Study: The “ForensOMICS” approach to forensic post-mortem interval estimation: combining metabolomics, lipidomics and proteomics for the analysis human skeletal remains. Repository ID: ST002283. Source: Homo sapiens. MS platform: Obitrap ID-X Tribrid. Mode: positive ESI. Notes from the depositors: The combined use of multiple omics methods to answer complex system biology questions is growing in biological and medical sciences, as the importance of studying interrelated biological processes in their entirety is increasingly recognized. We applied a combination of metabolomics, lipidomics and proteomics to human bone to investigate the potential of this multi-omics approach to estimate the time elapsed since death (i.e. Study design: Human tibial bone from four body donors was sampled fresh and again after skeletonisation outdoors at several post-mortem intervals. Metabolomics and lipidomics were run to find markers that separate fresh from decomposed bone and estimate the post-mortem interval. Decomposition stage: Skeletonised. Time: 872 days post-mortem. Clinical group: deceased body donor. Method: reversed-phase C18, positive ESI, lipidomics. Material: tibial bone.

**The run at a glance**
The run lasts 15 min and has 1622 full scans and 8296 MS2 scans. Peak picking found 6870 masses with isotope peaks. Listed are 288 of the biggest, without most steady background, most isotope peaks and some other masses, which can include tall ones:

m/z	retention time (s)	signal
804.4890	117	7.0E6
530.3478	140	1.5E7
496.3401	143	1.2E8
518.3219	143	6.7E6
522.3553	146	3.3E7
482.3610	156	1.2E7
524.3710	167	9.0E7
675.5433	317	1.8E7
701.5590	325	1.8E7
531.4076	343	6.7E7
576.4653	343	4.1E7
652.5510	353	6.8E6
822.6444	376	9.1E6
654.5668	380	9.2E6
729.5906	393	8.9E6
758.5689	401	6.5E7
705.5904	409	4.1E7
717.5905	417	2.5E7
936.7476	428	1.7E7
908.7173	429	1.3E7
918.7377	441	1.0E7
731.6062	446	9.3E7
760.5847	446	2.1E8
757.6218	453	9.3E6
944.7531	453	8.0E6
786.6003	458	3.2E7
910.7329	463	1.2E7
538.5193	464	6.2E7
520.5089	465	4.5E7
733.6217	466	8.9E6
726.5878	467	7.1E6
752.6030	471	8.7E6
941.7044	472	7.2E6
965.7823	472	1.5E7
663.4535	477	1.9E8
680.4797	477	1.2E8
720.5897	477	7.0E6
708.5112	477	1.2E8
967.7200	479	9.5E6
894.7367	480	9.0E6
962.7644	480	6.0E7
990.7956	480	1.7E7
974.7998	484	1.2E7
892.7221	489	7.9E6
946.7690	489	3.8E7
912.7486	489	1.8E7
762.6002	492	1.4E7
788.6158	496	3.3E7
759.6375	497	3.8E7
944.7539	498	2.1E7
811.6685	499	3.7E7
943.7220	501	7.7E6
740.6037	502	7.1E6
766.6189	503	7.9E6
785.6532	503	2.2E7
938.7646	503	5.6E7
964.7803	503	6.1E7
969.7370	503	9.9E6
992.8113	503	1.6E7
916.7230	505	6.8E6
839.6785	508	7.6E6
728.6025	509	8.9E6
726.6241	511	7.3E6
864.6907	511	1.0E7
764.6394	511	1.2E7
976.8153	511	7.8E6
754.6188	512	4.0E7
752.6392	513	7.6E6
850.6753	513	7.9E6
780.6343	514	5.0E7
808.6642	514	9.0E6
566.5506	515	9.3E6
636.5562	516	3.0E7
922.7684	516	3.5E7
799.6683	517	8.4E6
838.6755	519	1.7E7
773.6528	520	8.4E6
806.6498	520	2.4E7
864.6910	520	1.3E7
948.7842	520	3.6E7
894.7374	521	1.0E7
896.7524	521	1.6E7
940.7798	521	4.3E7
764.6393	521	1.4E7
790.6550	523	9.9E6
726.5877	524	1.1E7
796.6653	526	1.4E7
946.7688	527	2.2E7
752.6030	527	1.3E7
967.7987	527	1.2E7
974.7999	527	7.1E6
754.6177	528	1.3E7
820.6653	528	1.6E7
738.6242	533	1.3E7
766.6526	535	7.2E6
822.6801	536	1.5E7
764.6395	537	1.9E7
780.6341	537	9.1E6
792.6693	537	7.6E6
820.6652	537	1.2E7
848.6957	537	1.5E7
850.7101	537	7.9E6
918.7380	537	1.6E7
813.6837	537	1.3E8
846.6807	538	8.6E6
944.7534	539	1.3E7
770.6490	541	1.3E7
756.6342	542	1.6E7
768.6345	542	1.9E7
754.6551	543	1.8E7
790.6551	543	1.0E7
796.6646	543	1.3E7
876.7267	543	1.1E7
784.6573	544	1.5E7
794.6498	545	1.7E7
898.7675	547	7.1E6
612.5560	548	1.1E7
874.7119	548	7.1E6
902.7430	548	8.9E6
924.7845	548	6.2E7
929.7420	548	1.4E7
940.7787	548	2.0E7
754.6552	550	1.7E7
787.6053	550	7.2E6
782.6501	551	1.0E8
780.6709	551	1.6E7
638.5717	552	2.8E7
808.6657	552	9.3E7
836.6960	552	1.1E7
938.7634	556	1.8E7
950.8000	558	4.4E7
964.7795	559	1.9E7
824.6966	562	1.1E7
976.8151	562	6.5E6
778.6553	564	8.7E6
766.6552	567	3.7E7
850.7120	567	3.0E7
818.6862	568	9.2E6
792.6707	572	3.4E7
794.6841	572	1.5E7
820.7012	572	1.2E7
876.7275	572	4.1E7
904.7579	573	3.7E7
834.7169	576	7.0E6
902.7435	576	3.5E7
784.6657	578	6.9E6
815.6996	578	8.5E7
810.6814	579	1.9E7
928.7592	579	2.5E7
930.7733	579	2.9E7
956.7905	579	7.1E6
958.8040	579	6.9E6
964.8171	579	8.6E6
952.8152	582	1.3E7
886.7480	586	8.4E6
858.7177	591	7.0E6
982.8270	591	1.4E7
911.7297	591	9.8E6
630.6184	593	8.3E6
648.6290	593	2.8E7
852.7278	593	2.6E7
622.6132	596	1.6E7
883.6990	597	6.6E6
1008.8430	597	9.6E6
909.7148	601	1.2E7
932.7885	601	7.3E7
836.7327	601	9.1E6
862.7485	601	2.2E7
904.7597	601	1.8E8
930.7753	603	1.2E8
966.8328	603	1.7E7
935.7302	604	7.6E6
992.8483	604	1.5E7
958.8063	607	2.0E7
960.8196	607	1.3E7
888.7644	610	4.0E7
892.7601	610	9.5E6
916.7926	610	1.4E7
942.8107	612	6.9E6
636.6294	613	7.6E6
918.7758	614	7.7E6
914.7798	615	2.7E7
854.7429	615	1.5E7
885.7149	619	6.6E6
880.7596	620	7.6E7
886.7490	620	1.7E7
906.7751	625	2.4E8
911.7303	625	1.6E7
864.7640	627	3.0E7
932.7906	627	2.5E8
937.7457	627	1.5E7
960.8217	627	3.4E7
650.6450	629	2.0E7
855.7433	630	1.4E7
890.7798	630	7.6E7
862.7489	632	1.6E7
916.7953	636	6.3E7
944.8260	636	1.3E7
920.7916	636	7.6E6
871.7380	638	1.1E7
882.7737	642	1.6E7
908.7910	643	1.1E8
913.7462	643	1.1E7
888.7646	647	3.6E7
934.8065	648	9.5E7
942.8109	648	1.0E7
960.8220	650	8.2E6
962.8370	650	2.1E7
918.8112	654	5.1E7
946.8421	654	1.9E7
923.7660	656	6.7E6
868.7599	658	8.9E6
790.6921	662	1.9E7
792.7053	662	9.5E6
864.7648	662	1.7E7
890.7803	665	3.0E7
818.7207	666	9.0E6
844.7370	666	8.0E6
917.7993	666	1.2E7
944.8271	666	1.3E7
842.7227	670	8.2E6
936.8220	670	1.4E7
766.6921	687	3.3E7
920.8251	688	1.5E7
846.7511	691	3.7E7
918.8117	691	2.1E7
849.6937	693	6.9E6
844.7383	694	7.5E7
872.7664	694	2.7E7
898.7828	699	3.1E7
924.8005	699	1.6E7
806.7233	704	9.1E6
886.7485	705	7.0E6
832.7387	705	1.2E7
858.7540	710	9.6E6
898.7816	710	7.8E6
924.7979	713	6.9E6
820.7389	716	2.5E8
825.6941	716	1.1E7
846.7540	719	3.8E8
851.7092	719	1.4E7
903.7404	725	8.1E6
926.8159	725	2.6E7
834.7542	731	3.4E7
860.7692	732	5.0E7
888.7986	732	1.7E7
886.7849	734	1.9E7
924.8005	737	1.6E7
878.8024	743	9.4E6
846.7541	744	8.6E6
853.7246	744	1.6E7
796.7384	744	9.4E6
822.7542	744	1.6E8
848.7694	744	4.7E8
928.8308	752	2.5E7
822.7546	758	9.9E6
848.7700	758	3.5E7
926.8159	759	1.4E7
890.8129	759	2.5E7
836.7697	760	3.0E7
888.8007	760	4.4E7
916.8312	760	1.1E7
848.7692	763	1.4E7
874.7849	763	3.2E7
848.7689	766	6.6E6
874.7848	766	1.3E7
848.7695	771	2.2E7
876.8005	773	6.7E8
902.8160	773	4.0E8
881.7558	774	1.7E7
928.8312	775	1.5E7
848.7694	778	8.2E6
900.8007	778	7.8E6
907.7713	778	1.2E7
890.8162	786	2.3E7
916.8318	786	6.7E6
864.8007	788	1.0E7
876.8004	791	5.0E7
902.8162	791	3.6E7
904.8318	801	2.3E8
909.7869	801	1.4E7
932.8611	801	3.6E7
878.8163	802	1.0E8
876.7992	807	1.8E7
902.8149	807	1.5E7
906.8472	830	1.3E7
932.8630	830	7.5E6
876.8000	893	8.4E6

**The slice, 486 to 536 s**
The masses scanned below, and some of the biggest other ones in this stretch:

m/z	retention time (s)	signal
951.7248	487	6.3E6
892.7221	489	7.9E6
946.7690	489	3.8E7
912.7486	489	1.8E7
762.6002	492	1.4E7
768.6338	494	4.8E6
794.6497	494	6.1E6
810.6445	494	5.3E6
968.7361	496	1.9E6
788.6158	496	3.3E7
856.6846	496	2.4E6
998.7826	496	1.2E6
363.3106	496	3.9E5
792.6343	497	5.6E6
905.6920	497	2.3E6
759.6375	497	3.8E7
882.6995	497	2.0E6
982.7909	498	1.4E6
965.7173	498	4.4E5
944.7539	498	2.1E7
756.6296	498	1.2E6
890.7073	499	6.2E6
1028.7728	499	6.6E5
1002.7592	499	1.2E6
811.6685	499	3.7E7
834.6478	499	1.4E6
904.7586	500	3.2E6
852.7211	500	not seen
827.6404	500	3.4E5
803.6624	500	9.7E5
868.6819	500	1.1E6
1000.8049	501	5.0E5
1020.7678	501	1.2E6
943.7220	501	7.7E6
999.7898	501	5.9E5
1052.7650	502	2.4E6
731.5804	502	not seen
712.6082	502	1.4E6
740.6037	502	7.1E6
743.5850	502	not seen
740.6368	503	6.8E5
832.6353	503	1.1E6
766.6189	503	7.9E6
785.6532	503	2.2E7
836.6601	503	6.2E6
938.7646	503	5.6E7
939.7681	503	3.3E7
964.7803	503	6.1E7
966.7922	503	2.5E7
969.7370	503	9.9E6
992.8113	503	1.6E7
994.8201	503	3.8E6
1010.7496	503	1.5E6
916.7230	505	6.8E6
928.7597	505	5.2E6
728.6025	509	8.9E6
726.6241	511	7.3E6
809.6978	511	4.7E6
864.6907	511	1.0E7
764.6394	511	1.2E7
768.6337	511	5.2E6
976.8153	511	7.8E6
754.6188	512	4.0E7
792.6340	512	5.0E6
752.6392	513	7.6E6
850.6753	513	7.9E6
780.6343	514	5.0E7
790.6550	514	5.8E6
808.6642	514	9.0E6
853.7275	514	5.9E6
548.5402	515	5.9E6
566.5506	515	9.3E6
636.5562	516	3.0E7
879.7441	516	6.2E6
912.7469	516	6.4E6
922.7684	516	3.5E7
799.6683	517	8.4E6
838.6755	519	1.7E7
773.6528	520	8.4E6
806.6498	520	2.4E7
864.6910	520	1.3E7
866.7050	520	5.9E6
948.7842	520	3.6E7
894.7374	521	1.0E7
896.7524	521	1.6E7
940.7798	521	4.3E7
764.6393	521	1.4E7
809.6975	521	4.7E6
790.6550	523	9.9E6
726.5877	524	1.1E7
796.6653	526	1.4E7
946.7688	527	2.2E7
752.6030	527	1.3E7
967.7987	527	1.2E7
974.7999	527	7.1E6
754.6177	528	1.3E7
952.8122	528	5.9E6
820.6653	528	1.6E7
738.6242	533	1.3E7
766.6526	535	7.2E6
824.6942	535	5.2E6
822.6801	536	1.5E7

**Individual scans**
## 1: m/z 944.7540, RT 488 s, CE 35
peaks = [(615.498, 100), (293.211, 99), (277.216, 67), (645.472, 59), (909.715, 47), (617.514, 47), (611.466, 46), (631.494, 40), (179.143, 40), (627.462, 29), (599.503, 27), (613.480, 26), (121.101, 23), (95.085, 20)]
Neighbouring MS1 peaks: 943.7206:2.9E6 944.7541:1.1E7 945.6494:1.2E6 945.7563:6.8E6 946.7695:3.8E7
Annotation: C57H102NO9+; most likely C57H98O9 as [M+NH4]+. No structure assigned.
Fragment ions: m/z 95.085 C7H11+; m/z 179.143 C12H19O+; m/z 277.216 C18H29O2+; m/z 293.211 C18H29O3+; m/z 599.503 C39H67O4+; m/z 611.466 C39H63O5+; m/z 613.480 C39H65O5+; m/z 615.498 C39H67O5+; m/z 617.514 C39H69O5+; m/z 627.462 C39H63O6+; m/z 631.494 C39H67O6+; m/z 645.472 C39H65O7+; m/z 909.715 C57H97O8+ (loss of H2O + NH3)

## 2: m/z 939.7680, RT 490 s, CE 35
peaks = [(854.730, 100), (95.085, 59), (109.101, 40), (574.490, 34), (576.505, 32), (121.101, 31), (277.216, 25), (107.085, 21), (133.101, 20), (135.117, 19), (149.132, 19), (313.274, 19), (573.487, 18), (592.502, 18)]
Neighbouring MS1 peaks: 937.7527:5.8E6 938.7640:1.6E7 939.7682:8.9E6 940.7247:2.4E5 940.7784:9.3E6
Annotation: Fragments with one fitting formula: 149.132 C11H17+, 109.101 C8H13+, 107.085 C8H11+, 95.085 C7H11+.

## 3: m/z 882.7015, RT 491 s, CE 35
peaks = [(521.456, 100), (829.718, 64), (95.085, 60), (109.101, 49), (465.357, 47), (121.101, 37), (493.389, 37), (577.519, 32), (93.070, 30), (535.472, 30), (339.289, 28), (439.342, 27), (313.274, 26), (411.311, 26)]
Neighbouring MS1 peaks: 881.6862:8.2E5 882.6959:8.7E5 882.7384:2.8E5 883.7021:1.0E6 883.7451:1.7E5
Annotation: Fragments with one fitting formula: 109.101 C8H13+, 95.085 C7H11+, 93.070 C7H9+.

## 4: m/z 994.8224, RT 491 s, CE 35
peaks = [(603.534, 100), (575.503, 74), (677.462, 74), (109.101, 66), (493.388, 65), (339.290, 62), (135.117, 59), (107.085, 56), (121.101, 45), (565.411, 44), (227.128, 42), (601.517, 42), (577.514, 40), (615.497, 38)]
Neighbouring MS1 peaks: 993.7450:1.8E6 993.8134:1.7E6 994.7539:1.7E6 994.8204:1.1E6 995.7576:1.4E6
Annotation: Fragments with one fitting formula: 109.101 C8H13+, 107.085 C8H11+. The spectrum may be mixed.

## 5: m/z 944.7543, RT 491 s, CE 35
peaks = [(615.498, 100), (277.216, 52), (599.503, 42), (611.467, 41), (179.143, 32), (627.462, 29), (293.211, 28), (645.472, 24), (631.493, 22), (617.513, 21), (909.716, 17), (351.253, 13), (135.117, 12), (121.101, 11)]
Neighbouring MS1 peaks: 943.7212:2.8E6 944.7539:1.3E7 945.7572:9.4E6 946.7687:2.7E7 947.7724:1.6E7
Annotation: C57H102NO9+; most likely C57H98O9 as [M+NH4]+. No structure assigned.
Fragment ions: m/z 179.143 C12H19O+; m/z 277.216 C18H29O2+; m/z 293.211 C18H29O3+; m/z 351.253 C21H35O4+; m/z 599.503 C39H67O4+; m/z 611.467 C39H63O5+; m/z 615.498 C39H67O5+; m/z 617.513 C39H69O5+; m/z 627.462 C39H63O6+; m/z 631.493 C39H67O6+; m/z 645.472 C39H65O7+; m/z 909.716 C57H97O8+ (loss of H2O + NH3)

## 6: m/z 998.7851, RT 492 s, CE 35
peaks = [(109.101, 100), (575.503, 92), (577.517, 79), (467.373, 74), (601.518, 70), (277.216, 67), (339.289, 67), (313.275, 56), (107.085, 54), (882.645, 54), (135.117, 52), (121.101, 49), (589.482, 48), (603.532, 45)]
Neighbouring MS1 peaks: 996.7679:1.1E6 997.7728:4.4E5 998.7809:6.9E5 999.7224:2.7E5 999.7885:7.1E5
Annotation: Fragments with one fitting formula: 109.101 C8H13+, 107.085 C8H11+.

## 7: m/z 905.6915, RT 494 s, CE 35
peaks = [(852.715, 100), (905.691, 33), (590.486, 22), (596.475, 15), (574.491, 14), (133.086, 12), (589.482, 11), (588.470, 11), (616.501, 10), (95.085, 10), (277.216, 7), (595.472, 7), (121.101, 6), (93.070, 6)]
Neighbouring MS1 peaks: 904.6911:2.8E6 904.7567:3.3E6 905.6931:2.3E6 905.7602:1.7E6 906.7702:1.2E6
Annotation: Fragments with one fitting formula: 95.085 C7H11+, 93.070 C7H9+.

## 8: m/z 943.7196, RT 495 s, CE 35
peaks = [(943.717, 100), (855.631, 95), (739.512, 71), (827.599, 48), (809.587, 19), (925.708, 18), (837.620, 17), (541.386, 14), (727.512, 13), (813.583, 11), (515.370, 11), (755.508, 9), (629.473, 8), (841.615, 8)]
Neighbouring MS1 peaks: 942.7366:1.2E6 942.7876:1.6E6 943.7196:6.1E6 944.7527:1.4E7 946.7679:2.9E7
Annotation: Mass differences fit H2O to 925.708.

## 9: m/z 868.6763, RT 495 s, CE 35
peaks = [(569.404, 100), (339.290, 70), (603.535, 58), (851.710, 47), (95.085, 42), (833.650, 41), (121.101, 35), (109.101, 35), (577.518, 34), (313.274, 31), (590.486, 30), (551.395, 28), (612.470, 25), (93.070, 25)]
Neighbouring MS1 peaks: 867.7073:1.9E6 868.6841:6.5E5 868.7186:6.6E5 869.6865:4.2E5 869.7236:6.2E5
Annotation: Fragments with one fitting formula: 109.101 C8H13+, 95.085 C7H11+, 93.070 C7H9+. The spectrum may be mixed.

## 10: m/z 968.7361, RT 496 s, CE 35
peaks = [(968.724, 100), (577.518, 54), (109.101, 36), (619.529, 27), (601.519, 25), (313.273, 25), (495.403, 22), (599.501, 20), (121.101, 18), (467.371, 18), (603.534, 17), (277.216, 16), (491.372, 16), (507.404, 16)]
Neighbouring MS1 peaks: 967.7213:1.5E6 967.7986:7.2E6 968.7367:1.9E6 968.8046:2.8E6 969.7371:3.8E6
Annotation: Fragments with one fitting formula: 109.101 C8H13+. The spectrum may be mixed.

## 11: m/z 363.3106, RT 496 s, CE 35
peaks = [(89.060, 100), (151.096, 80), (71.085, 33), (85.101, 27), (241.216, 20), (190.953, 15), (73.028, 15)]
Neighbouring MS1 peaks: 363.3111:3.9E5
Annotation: C20H43O5+; most likely C20H42O5 as [M+H]+. No structure assigned.
Structure candidates for C20H42O5 [M+H]+, most likely first: 3,6,9,12-Tetraoxatetracosan-1-ol, CCCCCCCCCCCCOCCOCCOCCOCCO: 0.17; other: 0.83
Fragment ions: m/z 71.085 C5H11+; m/z 73.028 C3H5O2+; m/z 85.101 C6H13+; m/z 151.096 C6H15O4+

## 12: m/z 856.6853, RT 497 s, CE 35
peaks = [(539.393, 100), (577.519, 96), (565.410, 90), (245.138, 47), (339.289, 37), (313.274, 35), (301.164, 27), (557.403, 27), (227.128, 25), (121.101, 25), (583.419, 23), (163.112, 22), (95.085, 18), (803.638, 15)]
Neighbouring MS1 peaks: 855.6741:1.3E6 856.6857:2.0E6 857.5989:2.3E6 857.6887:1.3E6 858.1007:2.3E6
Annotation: Best ion formula, uncertain: C49H94NO10+.
Fragment ions: m/z 95.085 C7H11+; m/z 163.112 C11H15O+; m/z 227.128 C12H19O4+; m/z 245.138 C12H21O5+; m/z 301.164 C15H25O6+; m/z 313.274 C19H37O3+; m/z 339.289 C21H39O3+; m/z 539.393 C31H55O7+; m/z 557.403 C31H57O8+; m/z 577.519 C37H69O4+; m/z 583.419 C33H59O8+; m/z 803.638 C49H87O8+ (loss of 2 H2O + NH3)

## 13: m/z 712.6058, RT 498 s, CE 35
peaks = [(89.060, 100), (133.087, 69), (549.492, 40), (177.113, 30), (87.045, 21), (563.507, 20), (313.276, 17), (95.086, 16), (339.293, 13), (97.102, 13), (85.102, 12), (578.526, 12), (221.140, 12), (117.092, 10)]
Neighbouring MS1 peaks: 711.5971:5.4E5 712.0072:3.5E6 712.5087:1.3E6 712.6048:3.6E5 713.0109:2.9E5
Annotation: Fragments with one fitting formula: 97.102 C7H13+, 95.086 C7H11+, 89.060 C4H9O2+, 87.045 C4H7O2+, 85.102 C6H13+. Possible markers: 89.060 (polyethylene glycol unit). The spectrum may be mixed.

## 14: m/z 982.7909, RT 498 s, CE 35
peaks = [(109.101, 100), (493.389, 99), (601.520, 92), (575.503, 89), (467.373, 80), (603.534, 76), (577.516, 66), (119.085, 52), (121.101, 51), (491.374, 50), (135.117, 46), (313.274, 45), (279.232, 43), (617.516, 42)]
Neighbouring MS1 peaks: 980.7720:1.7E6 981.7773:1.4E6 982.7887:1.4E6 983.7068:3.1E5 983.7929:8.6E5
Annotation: Best ion formula, uncertain: C64H104NO6+. This scan alone may not settle the call.
Fragment ions: m/z 109.101 C8H13+; m/z 119.085 C9H11+; m/z 279.232 C18H31O2+; m/z 313.274 C19H37O3+; m/z 467.373 C28H51O5+; m/z 491.374 C30H51O5+; m/z 493.389 C30H53O5+; m/z 575.503 C37H67O4+; m/z 577.516 C37H69O4+; m/z 601.520 C39H69O4+; m/z 603.534 C39H71O4+; m/z 617.516 C42H67NO2+•

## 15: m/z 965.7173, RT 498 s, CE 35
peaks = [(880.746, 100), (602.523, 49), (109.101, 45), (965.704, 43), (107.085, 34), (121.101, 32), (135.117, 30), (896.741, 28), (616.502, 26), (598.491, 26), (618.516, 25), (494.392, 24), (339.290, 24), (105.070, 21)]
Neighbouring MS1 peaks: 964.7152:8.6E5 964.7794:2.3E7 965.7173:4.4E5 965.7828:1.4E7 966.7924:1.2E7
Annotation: Fragments with one fitting formula: 109.101 C8H13+, 107.085 C8H11+, 105.070 C8H9+. The spectrum may be mixed.

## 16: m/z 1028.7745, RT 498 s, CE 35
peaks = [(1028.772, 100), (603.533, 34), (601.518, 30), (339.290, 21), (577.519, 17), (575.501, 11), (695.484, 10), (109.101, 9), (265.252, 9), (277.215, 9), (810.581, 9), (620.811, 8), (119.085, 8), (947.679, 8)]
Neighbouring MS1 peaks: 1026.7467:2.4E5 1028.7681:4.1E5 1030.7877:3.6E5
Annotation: Fragments with one fitting formula: 119.085 C9H11+, 109.101 C8H13+.

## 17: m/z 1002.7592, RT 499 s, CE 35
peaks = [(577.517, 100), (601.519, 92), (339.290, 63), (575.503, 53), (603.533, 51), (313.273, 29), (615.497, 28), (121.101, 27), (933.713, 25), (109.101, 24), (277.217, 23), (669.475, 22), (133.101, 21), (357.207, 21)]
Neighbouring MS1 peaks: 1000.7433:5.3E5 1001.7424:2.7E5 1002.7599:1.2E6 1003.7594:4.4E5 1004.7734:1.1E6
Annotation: Fragments with one fitting formula: 109.101 C8H13+.

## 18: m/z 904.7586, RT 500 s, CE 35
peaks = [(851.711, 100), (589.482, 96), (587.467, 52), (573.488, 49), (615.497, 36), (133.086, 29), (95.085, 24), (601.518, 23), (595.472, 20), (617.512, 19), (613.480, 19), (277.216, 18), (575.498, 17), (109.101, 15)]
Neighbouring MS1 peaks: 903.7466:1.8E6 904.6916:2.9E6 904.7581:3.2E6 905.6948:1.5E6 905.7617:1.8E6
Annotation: Best ion formula, uncertain: C55H102NO8+.
Fragment ions: m/z 95.085 C7H11+; m/z 109.101 C8H13+; m/z 277.216 C18H29O2+; m/z 573.488 C37H65O4+; m/z 587.467 C37H63O5+; m/z 589.482 C37H65O5+; m/z 601.518 C39H69O4+; m/z 615.497 C39H67O5+; m/z 617.512 C39H69O5+; m/z 851.711 C55H95O6+ (loss of 2 H2O + NH3)

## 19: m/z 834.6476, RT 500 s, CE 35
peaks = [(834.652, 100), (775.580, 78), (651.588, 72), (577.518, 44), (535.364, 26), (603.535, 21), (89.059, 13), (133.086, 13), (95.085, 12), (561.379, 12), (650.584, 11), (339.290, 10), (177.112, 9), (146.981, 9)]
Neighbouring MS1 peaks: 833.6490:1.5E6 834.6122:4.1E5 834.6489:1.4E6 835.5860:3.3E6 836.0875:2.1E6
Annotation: Fragments with one fitting formula: 95.085 C7H11+, 89.059 C4H9O2+. Possible markers: 89.059 (polyethylene glycol unit).

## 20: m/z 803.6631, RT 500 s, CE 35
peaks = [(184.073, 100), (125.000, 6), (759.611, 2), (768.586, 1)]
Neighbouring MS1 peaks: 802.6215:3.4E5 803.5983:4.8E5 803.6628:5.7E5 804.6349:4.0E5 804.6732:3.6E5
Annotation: Best ion formula, uncertain: C45H92N2O7P+.
Fragment ions: m/z 125.000 C2H6O4P+; m/z 184.073 C5H15NO4P+

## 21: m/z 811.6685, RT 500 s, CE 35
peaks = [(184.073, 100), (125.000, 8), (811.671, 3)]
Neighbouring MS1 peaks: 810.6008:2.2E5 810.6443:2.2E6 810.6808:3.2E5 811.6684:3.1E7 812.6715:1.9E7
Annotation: C47H92N2O6P+; most likely C47H91N2O6P as [M+H]+. No structure assigned. Likely class: Sphingolipids.
Fragment ions: m/z 125.000 C2H6O4P+; m/z 184.073 C5H15NO4P+; m/z 811.671 C47H92N2O6P+ (precursor)

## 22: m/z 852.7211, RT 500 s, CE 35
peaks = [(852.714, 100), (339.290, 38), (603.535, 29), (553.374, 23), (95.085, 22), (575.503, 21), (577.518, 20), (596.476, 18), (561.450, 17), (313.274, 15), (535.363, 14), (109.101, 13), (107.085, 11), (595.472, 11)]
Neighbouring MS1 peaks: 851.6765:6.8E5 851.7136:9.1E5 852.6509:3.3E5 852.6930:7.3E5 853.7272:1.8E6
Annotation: Best ion formula, uncertain: C51H96NO8+.

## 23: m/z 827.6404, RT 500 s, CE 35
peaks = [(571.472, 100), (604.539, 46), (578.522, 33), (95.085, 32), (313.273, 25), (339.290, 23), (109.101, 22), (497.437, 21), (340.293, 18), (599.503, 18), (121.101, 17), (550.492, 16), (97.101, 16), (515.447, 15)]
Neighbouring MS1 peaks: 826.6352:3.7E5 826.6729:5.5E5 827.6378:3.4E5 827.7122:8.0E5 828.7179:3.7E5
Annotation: Fragments with one fitting formula: 109.101 C8H13+, 97.101 C7H13+, 95.085 C7H11+. The spectrum may be mixed.

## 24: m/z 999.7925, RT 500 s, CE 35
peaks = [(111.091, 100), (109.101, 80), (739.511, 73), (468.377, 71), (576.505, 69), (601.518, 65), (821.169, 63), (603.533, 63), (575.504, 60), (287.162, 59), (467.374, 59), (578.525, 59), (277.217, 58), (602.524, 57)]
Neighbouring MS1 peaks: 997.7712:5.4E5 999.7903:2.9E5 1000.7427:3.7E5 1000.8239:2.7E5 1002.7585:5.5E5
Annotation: Best ion formula, uncertain: C63H108NaO7+. This scan alone may not settle the call.
Fragment ions: m/z 109.101 C8H13+; m/z 277.217 C18H29O2+; m/z 287.162 C16H24NaO3+; m/z 467.374 C28H51O5+; m/z 575.504 C37H67O4+; m/z 601.518 C39H69O4+

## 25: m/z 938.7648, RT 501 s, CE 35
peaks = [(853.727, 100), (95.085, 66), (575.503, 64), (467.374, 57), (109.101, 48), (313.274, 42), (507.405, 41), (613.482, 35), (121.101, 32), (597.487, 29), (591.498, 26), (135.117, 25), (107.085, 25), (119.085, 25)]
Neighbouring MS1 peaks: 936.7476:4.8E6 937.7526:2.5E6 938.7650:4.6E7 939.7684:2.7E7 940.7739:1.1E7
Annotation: Fragments with one fitting formula: 119.085 C9H11+, 109.101 C8H13+, 107.085 C8H11+, 95.085 C7H11+.

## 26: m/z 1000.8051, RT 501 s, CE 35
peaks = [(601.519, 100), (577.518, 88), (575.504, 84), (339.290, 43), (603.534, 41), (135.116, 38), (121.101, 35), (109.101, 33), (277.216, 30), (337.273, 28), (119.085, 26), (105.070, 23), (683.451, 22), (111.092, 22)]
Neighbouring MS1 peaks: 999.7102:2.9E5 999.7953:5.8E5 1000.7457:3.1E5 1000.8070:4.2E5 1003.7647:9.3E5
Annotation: Best ion formula, uncertain: C63H108NaO7+. The selected precursor is its M+1 isotope peak.

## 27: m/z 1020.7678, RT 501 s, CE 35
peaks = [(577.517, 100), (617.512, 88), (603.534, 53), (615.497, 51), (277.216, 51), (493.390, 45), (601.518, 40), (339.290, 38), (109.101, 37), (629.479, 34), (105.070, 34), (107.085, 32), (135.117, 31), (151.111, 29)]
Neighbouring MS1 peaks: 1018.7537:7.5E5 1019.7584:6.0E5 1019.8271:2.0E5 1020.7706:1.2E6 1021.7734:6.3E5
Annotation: Fragments with one fitting formula: 151.111 C10H15O+, 109.101 C8H13+, 107.085 C8H11+, 105.070 C8H9+.

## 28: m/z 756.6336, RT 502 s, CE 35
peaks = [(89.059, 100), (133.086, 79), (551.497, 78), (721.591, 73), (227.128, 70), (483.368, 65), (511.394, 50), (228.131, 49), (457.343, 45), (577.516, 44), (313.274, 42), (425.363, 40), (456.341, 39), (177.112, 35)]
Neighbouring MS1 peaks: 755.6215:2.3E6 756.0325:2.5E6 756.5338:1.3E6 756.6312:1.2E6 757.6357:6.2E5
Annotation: Best ion formula, uncertain: C44H86NO8+. This scan alone may not settle the call. The spectrum may be mixed.
Fragment ions: m/z 227.128 C12H19O4+; m/z 313.274 C19H37O3+; m/z 425.363 C26H49O4+; m/z 483.368 C28H51O6+; m/z 577.516 C37H69O4+

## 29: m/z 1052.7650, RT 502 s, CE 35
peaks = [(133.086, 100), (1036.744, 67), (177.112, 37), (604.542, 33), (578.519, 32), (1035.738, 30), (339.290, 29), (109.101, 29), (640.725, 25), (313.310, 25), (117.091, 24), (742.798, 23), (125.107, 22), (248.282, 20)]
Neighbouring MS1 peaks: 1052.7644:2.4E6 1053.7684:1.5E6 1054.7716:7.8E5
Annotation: Mass differences fit NH3 to 1035.738. Fragments with one fitting formula: 125.107 C7H13N2+, 117.091 C6H13O2+, 109.101 C8H13+.

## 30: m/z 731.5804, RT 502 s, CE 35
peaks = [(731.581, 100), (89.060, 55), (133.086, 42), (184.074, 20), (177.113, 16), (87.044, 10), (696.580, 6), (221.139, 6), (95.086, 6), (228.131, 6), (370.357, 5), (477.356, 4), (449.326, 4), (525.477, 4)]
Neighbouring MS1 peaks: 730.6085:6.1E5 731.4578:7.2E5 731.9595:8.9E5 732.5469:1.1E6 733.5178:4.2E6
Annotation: Fragments with one fitting formula: 95.086 C7H11+, 89.060 C4H9O2+, 87.044 C4H7O2+. Possible markers: 89.060 (polyethylene glycol unit).

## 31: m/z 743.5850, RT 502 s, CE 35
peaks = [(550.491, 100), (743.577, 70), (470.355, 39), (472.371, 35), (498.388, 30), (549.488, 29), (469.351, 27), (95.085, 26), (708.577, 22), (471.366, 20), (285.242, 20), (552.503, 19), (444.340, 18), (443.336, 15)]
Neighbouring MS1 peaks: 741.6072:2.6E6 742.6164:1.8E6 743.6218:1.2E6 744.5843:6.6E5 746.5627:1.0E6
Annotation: Fragments with one fitting formula: 95.085 C7H11+.

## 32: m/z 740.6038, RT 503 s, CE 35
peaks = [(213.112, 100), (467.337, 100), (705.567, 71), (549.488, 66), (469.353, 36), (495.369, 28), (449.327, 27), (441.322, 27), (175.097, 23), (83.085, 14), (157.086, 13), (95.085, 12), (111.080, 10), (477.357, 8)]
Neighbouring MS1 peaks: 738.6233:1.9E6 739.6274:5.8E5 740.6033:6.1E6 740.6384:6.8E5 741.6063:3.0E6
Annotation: Best ion formula, uncertain: C43H82NO8+.
Fragment ions: m/z 83.085 C6H11+; m/z 95.085 C7H11+; m/z 111.080 C7H11O+; m/z 157.086 C8H13O3+; m/z 175.097 C8H15O4+; m/z 213.112 C11H17O4+; m/z 441.322 C25H45O6+; m/z 467.337 C27H47O6+; m/z 469.353 C27H49O6+; m/z 495.369 C29H51O6+; m/z 549.488 C35H65O4+; m/z 705.567 C43H77O7+ (loss of H2O + NH3)

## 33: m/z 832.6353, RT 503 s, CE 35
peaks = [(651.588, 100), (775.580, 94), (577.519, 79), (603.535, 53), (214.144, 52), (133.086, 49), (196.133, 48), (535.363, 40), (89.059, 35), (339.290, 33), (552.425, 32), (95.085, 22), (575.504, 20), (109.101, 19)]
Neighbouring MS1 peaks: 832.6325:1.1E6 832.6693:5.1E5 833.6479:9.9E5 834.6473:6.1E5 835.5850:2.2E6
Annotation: Fragments with one fitting formula: 109.101 C8H13+, 95.085 C7H11+, 89.059 C4H9O2+. Possible markers: 89.059 (polyethylene glycol unit).

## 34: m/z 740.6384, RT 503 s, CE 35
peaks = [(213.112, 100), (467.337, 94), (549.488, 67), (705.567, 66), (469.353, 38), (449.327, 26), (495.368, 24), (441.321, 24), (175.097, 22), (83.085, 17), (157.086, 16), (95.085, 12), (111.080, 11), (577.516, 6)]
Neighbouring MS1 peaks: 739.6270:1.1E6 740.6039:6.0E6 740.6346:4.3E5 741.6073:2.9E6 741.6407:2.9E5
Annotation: Ion formula C44H86NO7+; adduct and structure open. Likely class: Glycerolipids. This scan alone may not settle the call. The spectrum may be mixed.
Fragment ions: m/z 83.085 C6H11+; m/z 95.085 C7H11+; m/z 111.080 C7H11O+; m/z 157.086 C8H13O3+; m/z 175.097 C8H15O4+; m/z 213.112 C11H17O4+; m/z 441.321 C25H45O6+; m/z 469.353 C27H49O6+; m/z 549.488 C35H65O4+; m/z 577.516 C37H69O4+

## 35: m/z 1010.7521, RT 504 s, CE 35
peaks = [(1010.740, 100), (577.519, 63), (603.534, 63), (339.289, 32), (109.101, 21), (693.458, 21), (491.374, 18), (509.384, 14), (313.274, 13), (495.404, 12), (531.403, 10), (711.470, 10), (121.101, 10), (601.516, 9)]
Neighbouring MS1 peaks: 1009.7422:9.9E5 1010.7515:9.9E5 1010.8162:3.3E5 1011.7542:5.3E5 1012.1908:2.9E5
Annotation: Fragments with one fitting formula: 109.101 C8H13+.

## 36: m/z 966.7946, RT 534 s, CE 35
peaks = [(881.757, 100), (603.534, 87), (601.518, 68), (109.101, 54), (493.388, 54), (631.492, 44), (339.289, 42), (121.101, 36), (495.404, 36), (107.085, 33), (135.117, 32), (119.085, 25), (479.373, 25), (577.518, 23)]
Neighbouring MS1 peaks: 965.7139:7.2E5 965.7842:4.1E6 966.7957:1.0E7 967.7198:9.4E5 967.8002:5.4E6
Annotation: Fragments with one fitting formula: 119.085 C9H11+, 109.101 C8H13+, 107.085 C8H11+.

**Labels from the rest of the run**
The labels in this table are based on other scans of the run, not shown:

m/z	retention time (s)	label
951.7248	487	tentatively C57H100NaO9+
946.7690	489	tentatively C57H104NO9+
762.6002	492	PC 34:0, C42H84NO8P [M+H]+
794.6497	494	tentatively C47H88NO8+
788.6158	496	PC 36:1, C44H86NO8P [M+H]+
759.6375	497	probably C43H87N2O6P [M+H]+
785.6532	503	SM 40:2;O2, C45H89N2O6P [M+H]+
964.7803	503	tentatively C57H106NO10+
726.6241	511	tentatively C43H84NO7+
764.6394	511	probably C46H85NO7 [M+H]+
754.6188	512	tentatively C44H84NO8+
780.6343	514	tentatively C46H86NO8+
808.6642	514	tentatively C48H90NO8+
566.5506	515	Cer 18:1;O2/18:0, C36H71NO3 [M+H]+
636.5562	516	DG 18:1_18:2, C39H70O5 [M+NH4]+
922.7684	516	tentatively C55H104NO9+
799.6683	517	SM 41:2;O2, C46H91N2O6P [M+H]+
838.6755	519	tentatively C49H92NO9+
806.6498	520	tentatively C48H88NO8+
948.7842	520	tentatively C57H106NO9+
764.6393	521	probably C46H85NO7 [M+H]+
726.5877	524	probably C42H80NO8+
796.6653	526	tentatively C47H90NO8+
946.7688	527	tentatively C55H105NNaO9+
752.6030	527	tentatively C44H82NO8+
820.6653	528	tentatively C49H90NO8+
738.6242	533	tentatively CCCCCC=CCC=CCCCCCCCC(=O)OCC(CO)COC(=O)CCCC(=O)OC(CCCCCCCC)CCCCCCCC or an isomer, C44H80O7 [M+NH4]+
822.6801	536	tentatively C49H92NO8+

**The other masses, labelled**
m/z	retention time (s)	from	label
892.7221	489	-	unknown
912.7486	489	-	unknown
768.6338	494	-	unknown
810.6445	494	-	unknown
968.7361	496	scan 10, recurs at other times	unknown (perhaps background, or a peak's tail)
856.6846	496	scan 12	tentatively C49H94NO10+
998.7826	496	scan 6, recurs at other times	unknown (perhaps background, or a peak's tail)
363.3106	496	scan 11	probably C20H42O5 [M+H]+
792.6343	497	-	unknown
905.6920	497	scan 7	unknown
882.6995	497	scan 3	unknown
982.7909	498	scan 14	tentatively C64H104NO6+
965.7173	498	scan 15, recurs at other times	unknown (perhaps background, or a peak's tail)
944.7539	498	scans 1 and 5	probably C57H98O9 [M+NH4]+
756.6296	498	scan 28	tentatively C44H86NO8+ (the spectrum may be mixed)
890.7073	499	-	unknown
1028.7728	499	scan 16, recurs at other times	unknown (perhaps background, or a peak's tail)
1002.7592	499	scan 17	unknown
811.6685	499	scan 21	probably C47H91N2O6P [M+H]+
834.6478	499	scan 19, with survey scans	probably an isotope peak of 833.6478
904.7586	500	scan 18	tentatively C55H102NO8+
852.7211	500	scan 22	perhaps an isotope peak of C51H96NO8+ (not in the survey scan, so doubtful)
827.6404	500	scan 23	unknown
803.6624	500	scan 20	tentatively C45H92N2O7P+
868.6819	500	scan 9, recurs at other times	unknown (perhaps background, or a peak's tail)
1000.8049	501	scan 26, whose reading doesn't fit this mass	unknown
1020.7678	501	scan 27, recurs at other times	unknown (perhaps background, or a peak's tail)
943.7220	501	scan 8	unknown
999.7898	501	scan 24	tentatively C63H108NaO7+
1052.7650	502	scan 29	unknown
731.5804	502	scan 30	unknown
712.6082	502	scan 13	unknown
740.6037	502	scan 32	tentatively C43H82NO8+
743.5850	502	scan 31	unknown
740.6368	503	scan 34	probably C44H86NO7+ (the spectrum may be mixed)
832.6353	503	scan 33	unknown
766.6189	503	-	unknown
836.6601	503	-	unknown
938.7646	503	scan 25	unknown
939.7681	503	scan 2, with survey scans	probably an isotope peak of 938.7646
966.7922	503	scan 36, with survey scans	probably an isotope peak of 964.7803
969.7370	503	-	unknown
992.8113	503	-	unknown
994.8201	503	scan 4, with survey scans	probably an isotope peak of 992.8113
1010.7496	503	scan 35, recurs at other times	unknown (perhaps background, or a peak's tail)
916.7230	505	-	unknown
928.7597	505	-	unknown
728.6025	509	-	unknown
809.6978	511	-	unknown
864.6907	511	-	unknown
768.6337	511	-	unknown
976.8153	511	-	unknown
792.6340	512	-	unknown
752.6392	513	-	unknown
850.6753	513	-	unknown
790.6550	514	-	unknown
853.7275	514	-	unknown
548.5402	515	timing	probably [M+H-H2O]+ of the molecule that gives 566.5506 (Cer 18:1;O2/18:0)
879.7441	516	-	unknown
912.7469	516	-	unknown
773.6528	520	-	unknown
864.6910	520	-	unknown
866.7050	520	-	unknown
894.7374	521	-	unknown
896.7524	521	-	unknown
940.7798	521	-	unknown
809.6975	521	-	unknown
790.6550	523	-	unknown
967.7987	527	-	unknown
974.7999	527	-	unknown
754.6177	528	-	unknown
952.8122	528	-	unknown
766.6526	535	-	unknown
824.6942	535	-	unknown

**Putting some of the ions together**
- At 515 s, 2 masses probably come from one molecule, Cer 18:1;O2/18:0 (C36H71NO3): 566.5506 [M+H]+ and 548.5402 [M+H-H2O]+.